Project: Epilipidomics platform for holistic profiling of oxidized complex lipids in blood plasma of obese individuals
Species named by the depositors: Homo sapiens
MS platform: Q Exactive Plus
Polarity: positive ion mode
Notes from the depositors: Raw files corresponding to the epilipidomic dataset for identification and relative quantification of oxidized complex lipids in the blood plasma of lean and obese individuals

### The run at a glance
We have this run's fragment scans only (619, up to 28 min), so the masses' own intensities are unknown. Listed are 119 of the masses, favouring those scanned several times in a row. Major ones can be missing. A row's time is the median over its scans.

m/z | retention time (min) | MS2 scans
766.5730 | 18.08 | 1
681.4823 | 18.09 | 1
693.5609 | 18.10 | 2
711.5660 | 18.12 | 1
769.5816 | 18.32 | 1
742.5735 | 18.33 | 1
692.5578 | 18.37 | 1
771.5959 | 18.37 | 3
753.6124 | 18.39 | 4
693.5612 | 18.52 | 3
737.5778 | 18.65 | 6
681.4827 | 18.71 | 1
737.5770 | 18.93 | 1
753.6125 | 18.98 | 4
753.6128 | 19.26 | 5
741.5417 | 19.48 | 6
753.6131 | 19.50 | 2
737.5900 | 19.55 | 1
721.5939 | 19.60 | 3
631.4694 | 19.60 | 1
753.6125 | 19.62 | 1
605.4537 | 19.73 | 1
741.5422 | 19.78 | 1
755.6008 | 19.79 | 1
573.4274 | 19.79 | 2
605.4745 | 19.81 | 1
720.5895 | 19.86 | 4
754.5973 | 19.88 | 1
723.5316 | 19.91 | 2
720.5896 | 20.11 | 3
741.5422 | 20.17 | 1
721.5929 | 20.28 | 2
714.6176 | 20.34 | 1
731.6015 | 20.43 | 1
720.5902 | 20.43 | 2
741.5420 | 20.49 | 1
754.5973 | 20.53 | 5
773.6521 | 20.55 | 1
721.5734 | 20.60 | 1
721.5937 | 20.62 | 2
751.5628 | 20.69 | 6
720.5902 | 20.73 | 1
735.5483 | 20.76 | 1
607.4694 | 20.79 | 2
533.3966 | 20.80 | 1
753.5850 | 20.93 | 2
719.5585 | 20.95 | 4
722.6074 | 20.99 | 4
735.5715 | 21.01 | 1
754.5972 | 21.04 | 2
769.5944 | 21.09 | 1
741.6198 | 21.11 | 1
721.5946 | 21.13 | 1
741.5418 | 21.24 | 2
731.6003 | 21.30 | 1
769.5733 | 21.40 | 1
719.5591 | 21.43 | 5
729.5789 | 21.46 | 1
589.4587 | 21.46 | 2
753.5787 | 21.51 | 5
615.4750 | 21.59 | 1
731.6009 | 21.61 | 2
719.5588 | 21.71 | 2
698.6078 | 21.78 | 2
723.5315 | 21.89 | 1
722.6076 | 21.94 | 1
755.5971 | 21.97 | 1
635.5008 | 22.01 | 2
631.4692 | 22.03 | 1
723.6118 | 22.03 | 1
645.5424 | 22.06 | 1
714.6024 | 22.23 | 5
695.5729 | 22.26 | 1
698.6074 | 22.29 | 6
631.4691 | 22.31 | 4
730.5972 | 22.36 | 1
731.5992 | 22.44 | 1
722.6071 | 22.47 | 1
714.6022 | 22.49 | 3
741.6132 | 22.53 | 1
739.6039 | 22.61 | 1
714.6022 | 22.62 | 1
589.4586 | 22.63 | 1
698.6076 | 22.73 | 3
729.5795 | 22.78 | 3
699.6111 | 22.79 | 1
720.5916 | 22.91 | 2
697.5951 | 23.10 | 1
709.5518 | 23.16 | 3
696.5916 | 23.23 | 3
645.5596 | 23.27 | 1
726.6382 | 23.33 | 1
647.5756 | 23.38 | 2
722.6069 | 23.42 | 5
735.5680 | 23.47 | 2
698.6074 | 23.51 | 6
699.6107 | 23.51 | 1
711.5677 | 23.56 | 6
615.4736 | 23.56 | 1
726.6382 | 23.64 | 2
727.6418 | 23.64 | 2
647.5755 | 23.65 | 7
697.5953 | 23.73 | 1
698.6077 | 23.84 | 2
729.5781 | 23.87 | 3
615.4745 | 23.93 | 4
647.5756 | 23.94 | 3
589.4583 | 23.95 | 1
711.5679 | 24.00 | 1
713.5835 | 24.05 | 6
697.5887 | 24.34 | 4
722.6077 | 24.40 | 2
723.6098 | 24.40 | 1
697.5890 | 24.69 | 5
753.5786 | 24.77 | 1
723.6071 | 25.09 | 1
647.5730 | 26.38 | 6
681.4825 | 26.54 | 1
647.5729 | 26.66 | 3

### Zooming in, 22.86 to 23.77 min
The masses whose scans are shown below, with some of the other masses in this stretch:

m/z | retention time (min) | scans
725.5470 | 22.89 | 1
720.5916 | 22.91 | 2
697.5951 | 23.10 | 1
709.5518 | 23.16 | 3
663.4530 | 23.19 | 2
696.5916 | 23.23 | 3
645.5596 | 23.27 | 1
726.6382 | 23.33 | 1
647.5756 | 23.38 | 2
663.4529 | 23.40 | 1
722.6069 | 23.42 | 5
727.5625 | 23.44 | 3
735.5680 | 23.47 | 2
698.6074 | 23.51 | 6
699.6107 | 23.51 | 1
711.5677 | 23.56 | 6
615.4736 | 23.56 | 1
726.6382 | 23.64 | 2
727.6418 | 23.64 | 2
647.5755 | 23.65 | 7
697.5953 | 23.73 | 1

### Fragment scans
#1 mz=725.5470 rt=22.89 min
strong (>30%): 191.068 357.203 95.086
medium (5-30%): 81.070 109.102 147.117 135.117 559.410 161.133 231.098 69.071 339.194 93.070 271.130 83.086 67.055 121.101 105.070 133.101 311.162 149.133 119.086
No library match. No confident formula. Fragments with one fitting formula: 119.086 C9H11+, 109.102 C8H13+, 105.070 C8H9+, 95.086 C7H11+, 93.070 C7H9+, 83.086 C6H11+, 81.070 C6H9+.

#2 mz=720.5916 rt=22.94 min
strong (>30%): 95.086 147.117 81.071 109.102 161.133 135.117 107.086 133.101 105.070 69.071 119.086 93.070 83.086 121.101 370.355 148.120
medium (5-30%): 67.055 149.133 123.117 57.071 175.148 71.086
Tentative composition C47H78NO4+. This spectrum alone may not be enough to confirm it. Estimated probability 0.62.
Peak assignments: m/z 119.086 C9H11+; m/z 109.102 C8H13+; m/z 107.086 C8H11+; m/z 105.070 C8H9+; m/z 95.086 C7H11+; m/z 93.070 C7H9+; m/z 83.086 C6H11+; m/z 81.071 C6H9+; m/z 71.086 C5H11+; m/z 69.071 C5H9+; m/z 67.055 C5H7+; m/z 57.071 C4H9+
Candidates for C47H74O4 [M+NH4]+, with the chance of each: CCCCCC(O)C=CC1C(=O)C=CC1CC=CCCCC(=O)OC1CCC2(C)C(=CCC3C2CCC2(C)C(C(C)CCCC(C)C)CCC32)C1 (40%); other (60%)

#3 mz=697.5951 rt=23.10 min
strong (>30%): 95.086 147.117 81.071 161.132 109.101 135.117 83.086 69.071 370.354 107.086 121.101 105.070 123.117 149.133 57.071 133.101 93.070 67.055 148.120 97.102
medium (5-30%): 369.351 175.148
Likely formula C45H74O4 ([M+NH4]+, ion C45H78NO4+). The selected precursor is its M+1 isotope peak. Estimated probability 0.81.

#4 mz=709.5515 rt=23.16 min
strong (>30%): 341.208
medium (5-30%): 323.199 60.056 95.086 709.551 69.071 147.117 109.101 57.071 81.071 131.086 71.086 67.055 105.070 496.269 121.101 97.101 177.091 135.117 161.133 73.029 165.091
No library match. No confident formula. Fragments with one fitting formula: 131.086 C10H11+, 109.101 C8H13+, 105.070 C8H9+, 97.101 C7H13+, 95.086 C7H11+, 81.071 C6H9+, 73.029 C3H5O2+, 69.071 C5H9+.

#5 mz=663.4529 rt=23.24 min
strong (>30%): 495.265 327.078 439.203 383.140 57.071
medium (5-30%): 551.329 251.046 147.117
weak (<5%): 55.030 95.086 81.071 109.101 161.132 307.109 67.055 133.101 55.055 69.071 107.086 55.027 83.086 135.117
Composition C42H64O4P+; not identified further.

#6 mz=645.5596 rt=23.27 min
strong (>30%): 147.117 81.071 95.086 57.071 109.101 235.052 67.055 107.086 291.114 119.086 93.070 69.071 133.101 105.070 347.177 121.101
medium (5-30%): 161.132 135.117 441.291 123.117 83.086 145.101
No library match. No confident formula. Fragments with one fitting formula: 119.086 C9H11+, 109.101 C8H13+, 107.086 C8H11+, 105.070 C8H9+, 95.086 C7H11+, 93.070 C7H9+, 83.086 C6H11+, 81.071 C6H9+, 69.071 C5H9+.

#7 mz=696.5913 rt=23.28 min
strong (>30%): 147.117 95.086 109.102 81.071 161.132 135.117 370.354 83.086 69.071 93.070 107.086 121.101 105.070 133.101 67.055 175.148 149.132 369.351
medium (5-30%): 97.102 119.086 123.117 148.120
Likely formula C45H74O4 ([M+NH4]+, ion C45H78NO4+). Estimated probability 0.84. Class: Steroids and steroid derivatives.
Peak assignments: m/z 175.148 C13H19+; m/z 119.086 C9H11+; m/z 109.102 C8H13+; m/z 107.086 C8H11+; m/z 105.070 C8H9+; m/z 97.102 C7H13+; m/z 95.086 C7H11+; m/z 93.070 C7H9+; m/z 83.086 C6H11+; m/z 81.071 C6H9+; m/z 69.071 C5H9+; m/z 67.055 C5H7+

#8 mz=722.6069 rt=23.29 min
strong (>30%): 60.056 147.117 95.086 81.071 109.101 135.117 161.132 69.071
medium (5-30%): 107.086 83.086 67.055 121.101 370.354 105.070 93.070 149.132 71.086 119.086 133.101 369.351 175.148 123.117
Likely the lipid CE 20:4;O2 (C47H76O4, [M+NH4]+). This scan alone may not settle the call. Estimated probability 0.80.
Peak assignments: m/z 175.148 C13H19+; m/z 119.086 C9H11+; m/z 109.101 C8H13+; m/z 107.086 C8H11+; m/z 105.070 C8H9+; m/z 95.086 C7H11+; m/z 93.070 C7H9+; m/z 83.086 C6H11+; m/z 81.071 C6H9+; m/z 71.086 C5H11+; m/z 69.071 C5H9+; m/z 67.055 C5H7+

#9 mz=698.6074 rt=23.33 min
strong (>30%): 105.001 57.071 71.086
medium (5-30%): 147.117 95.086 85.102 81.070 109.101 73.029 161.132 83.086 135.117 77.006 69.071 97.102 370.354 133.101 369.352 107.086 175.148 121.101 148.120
Tentative composition C45H80NO4+. This spectrum alone may not be enough to confirm it. Estimated probability 0.53.
Peak assignments: m/z 175.148 C13H19+; m/z 109.101 C8H13+; m/z 107.086 C8H11+; m/z 97.102 C7H13+; m/z 95.086 C7H11+; m/z 85.102 C6H13+; m/z 83.086 C6H11+; m/z 81.070 C6H9+; m/z 73.029 C3H5O2+; m/z 71.086 C5H11+; m/z 69.071 C5H9+; m/z 57.071 C4H9+

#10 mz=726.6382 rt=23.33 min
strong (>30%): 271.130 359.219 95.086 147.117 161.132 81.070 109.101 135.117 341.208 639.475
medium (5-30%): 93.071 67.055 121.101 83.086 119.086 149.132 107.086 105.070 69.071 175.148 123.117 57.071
Tentative composition C47H84NO4+. Estimated probability 0.53.
Peak assignments: m/z 119.086 C9H11+; m/z 109.101 C8H13+; m/z 107.086 C8H11+; m/z 105.070 C8H9+; m/z 95.086 C7H11+; m/z 93.071 C7H9+; m/z 83.086 C6H11+; m/z 81.070 C6H9+; m/z 69.071 C5H9+; m/z 67.055 C5H7+; m/z 57.071 C4H9+

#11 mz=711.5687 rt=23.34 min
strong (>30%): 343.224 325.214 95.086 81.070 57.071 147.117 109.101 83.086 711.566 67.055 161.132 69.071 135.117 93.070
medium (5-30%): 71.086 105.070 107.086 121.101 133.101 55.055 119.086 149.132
Tentative composition C47H76NaO3+. Estimated probability 0.56.
Peak assignments: m/z 711.566 C47H76NaO3+ precursor; m/z 119.086 C9H11+; m/z 109.101 C8H13+; m/z 107.086 C8H11+; m/z 105.070 C8H9+; m/z 95.086 C7H11+; m/z 93.070 C7H9+; m/z 83.086 C6H11+; m/z 81.070 C6H9+; m/z 71.086 C5H11+; m/z 69.071 C5H9+; m/z 67.055 C5H7+; m/z 57.071 C4H9+; m/z 55.055 C4H7+

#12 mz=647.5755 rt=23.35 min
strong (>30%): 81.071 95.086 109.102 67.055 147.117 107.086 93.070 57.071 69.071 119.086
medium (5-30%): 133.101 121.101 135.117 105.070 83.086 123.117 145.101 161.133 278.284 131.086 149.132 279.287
A weak lead: CE 18:3, C45H74O2, [M+H]+. Estimated probability 0.57.
Peak assignments: m/z 145.101 C11H13+; m/z 131.086 C10H11+; m/z 119.086 C9H11+; m/z 109.102 C8H13+; m/z 107.086 C8H11+; m/z 105.070 C8H9+; m/z 95.086 C7H11+; m/z 93.070 C7H9+; m/z 83.086 C6H11+; m/z 81.071 C6H9+; m/z 69.071 C5H9+; m/z 67.055 C5H7+; m/z 57.071 C4H9+

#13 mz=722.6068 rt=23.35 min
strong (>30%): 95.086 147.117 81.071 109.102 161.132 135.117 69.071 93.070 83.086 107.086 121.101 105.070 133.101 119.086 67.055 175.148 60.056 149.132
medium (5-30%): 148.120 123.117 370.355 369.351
Likely the lipid CE 20:4;O2 (C47H76O4, [M+NH4]+). This scan alone may not settle the call. Estimated probability 0.82.
Peak assignments: m/z 175.148 C13H19+; m/z 119.086 C9H11+; m/z 109.102 C8H13+; m/z 107.086 C8H11+; m/z 105.070 C8H9+; m/z 95.086 C7H11+; m/z 93.070 C7H9+; m/z 83.086 C6H11+; m/z 81.071 C6H9+; m/z 69.071 C5H9+; m/z 67.055 C5H7+

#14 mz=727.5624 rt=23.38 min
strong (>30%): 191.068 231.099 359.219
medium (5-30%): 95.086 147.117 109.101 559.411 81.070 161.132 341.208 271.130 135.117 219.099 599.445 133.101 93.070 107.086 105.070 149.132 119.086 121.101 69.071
A weak lead: CE 20:4;O2, C47H76O4, [M+Na]+. Estimated probability 0.51.
Peak assignments: m/z 599.445 C39H60NaO3+; m/z 231.099 C12H16NaO3+; m/z 191.068 C9H12NaO3+; m/z 119.086 C9H11+; m/z 109.101 C8H13+; m/z 107.086 C8H11+; m/z 105.070 C8H9+; m/z 95.086 C7H11+; m/z 93.070 C7H9+; m/z 81.070 C6H9+; m/z 69.071 C5H9+

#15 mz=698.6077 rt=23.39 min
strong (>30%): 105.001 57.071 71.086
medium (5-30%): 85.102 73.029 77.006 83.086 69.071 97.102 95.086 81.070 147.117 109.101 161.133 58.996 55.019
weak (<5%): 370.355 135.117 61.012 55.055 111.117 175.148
Tentative composition C45H80NO4+. This scan alone may not settle the call. Estimated probability 0.76.
Peak assignments: m/z 109.101 C8H13+; m/z 97.102 C7H13+; m/z 95.086 C7H11+; m/z 85.102 C6H13+; m/z 83.086 C6H11+; m/z 81.070 C6H9+; m/z 73.029 C3H5O2+; m/z 71.086 C5H11+; m/z 69.071 C5H9+; m/z 57.071 C4H9+; m/z 55.019 C3H3O+

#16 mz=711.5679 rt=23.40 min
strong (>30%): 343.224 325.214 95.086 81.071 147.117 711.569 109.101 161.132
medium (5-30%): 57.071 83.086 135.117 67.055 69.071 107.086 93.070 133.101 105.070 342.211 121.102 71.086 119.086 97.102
Tentative composition C47H76NaO3+. Estimated probability 0.56.
Peak assignments: m/z 711.569 C47H76NaO3+ precursor; m/z 119.086 C9H11+; m/z 109.101 C8H13+; m/z 107.086 C8H11+; m/z 105.070 C8H9+; m/z 97.102 C7H13+; m/z 95.086 C7H11+; m/z 93.070 C7H9+; m/z 83.086 C6H11+; m/z 81.071 C6H9+; m/z 71.086 C5H11+; m/z 69.071 C5H9+; m/z 67.055 C5H7+; m/z 57.071 C4H9+

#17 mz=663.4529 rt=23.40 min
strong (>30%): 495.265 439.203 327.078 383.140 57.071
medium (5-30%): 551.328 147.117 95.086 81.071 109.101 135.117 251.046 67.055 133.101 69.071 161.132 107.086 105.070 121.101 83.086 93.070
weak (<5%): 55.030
Tentative composition C42H64O4P+.

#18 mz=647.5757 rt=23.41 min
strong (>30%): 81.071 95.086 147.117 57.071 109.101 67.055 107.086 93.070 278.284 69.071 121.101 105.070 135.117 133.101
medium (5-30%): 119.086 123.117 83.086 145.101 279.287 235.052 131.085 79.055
A weak lead: CE 18:3, C45H74O2, [M+H]+. Estimated probability 0.56.
Peak assignments: m/z 145.101 C11H13+; m/z 131.085 C10H11+; m/z 119.086 C9H11+; m/z 109.101 C8H13+; m/z 107.086 C8H11+; m/z 105.070 C8H9+; m/z 95.086 C7H11+; m/z 93.070 C7H9+; m/z 83.086 C6H11+; m/z 81.071 C6H9+; m/z 79.055 C6H7+; m/z 69.071 C5H9+; m/z 67.055 C5H7+; m/z 57.071 C4H9+

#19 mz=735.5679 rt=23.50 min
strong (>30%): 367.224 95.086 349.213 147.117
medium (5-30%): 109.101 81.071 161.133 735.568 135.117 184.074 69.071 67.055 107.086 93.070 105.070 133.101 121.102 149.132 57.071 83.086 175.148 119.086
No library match. No confident formula. Fragments with one fitting formula: 119.086 C9H11+, 109.101 C8H13+, 107.086 C8H11+, 105.070 C8H9+, 95.086 C7H11+, 93.070 C7H9+, 83.086 C6H11+, 81.071 C6H9+.

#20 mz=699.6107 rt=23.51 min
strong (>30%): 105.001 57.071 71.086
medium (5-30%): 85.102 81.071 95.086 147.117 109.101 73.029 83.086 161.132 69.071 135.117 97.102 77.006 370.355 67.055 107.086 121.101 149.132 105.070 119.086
Tentative composition C45H80NO4+. The selected precursor is its M+1 isotope peak. Estimated probability 0.73.

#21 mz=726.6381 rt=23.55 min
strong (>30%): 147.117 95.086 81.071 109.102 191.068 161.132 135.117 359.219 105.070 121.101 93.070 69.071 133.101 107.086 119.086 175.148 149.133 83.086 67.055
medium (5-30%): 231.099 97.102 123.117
Tentative composition C47H84NO4+. Estimated probability 0.53.
Peak assignments: m/z 119.086 C9H11+; m/z 109.102 C8H13+; m/z 107.086 C8H11+; m/z 105.070 C8H9+; m/z 97.102 C7H13+; m/z 95.086 C7H11+; m/z 93.070 C7H9+; m/z 83.086 C6H11+; m/z 81.071 C6H9+; m/z 69.071 C5H9+; m/z 67.055 C5H7+
Candidates for C47H80O4 [M+NH4]+, with the chance of each: CCCCCCCCCCCCCC=CCC(CC(=O)O)C(=O)OC1CCC2(C)C(C=CC3C2CCC2(C)C(C(C)CCCC(C)C)CCC32)C1 (15%); other (85%)

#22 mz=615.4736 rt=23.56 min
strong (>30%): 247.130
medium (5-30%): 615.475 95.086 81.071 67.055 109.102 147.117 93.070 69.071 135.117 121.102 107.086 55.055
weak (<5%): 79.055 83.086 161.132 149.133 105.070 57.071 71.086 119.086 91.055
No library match. Formula candidates: C37H63N2O5+, score 0.22. Fragments with one fitting formula: 109.102 C8H13+, 107.086 C8H11+, 95.086 C7H11+, 93.070 C7H9+, 81.071 C6H9+, 67.055 C5H7+.

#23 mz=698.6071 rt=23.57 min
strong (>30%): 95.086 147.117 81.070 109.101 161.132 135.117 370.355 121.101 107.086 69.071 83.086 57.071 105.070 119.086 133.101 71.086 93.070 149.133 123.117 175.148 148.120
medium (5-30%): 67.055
Likely formula C45H76O4 ([M+NH4]+, ion C45H80NO4+). Estimated probability 0.78.
Peak assignments: m/z 175.148 C13H19+; m/z 119.086 C9H11+; m/z 109.101 C8H13+; m/z 107.086 C8H11+; m/z 105.070 C8H9+; m/z 95.086 C7H11+; m/z 93.070 C7H9+; m/z 83.086 C6H11+; m/z 81.070 C6H9+; m/z 71.086 C5H11+; m/z 69.071 C5H9+; m/z 67.055 C5H7+; m/z 57.071 C4H9+

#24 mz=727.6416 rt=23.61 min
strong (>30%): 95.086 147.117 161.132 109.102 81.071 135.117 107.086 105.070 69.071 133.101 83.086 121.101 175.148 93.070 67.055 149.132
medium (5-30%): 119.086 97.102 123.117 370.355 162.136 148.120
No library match. No confident formula. Fragments with one fitting formula: 119.086 C9H11+, 109.102 C8H13+, 107.086 C8H11+, 105.070 C8H9+, 97.102 C7H13+, 95.086 C7H11+, 93.070 C7H9+, 83.086 C6H11+, 81.071 C6H9+.

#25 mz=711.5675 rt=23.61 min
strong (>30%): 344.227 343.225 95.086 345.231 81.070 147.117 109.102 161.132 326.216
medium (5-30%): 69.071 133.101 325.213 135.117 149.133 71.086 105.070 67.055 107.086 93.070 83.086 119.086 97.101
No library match. No confident formula. Fragments with one fitting formula: 109.102 C8H13+, 107.086 C8H11+, 105.070 C8H9+, 97.101 C7H13+, 95.086 C7H11+, 93.070 C7H9+, 83.086 C6H11+, 81.070 C6H9+, 71.086 C5H11+, 69.071 C5H9+.

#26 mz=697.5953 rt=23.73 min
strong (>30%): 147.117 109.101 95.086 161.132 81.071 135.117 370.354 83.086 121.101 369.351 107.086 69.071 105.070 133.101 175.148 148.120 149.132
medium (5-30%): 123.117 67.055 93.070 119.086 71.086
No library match. No confident formula. Fragments with one fitting formula: 119.086 C9H11+, 109.101 C8H13+, 107.086 C8H11+, 105.070 C8H9+, 95.086 C7H11+, 93.070 C7H9+, 83.086 C6H11+, 81.071 C6H9+, 71.086 C5H11+, 69.071 C5H9+.

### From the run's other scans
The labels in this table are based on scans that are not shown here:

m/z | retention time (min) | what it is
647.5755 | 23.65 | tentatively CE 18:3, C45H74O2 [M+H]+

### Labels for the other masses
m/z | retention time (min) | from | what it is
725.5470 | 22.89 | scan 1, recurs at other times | unknown (perhaps background, or a peak's tail)
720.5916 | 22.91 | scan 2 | tentatively C47H78NO4+
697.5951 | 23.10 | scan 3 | perhaps an isotope peak of C45H78NO4+
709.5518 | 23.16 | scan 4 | unknown
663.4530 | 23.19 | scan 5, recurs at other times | probably C42H64O4P+ (perhaps background, or a peak's tail)
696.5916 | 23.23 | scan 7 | probably C45H74O4 [M+NH4]+
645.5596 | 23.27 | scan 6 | unknown
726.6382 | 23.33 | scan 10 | tentatively C47H84NO4+
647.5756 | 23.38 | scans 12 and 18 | tentatively CE 18:3, C45H74O2 [M+H]+
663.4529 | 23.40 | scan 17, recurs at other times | tentatively C42H64O4P+ (perhaps background, or a peak's tail)
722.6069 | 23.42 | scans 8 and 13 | likely CE 20:4;O2, C47H76O4 [M+NH4]+
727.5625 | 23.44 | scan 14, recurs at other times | tentatively CE 20:4;O2, C47H76O4 [M+Na]+ (perhaps background, or a peak's tail)
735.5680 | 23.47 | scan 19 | unknown
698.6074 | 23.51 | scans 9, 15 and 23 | probably C45H76O4 [M+NH4]+
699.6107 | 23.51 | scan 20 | perhaps an isotope peak of C45H80NO4+
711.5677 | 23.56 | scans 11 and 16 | tentatively C47H76NaO3+
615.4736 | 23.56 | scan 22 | unknown
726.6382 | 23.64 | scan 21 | tentatively C47H84NO4+
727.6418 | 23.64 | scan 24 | unknown
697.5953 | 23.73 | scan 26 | unknown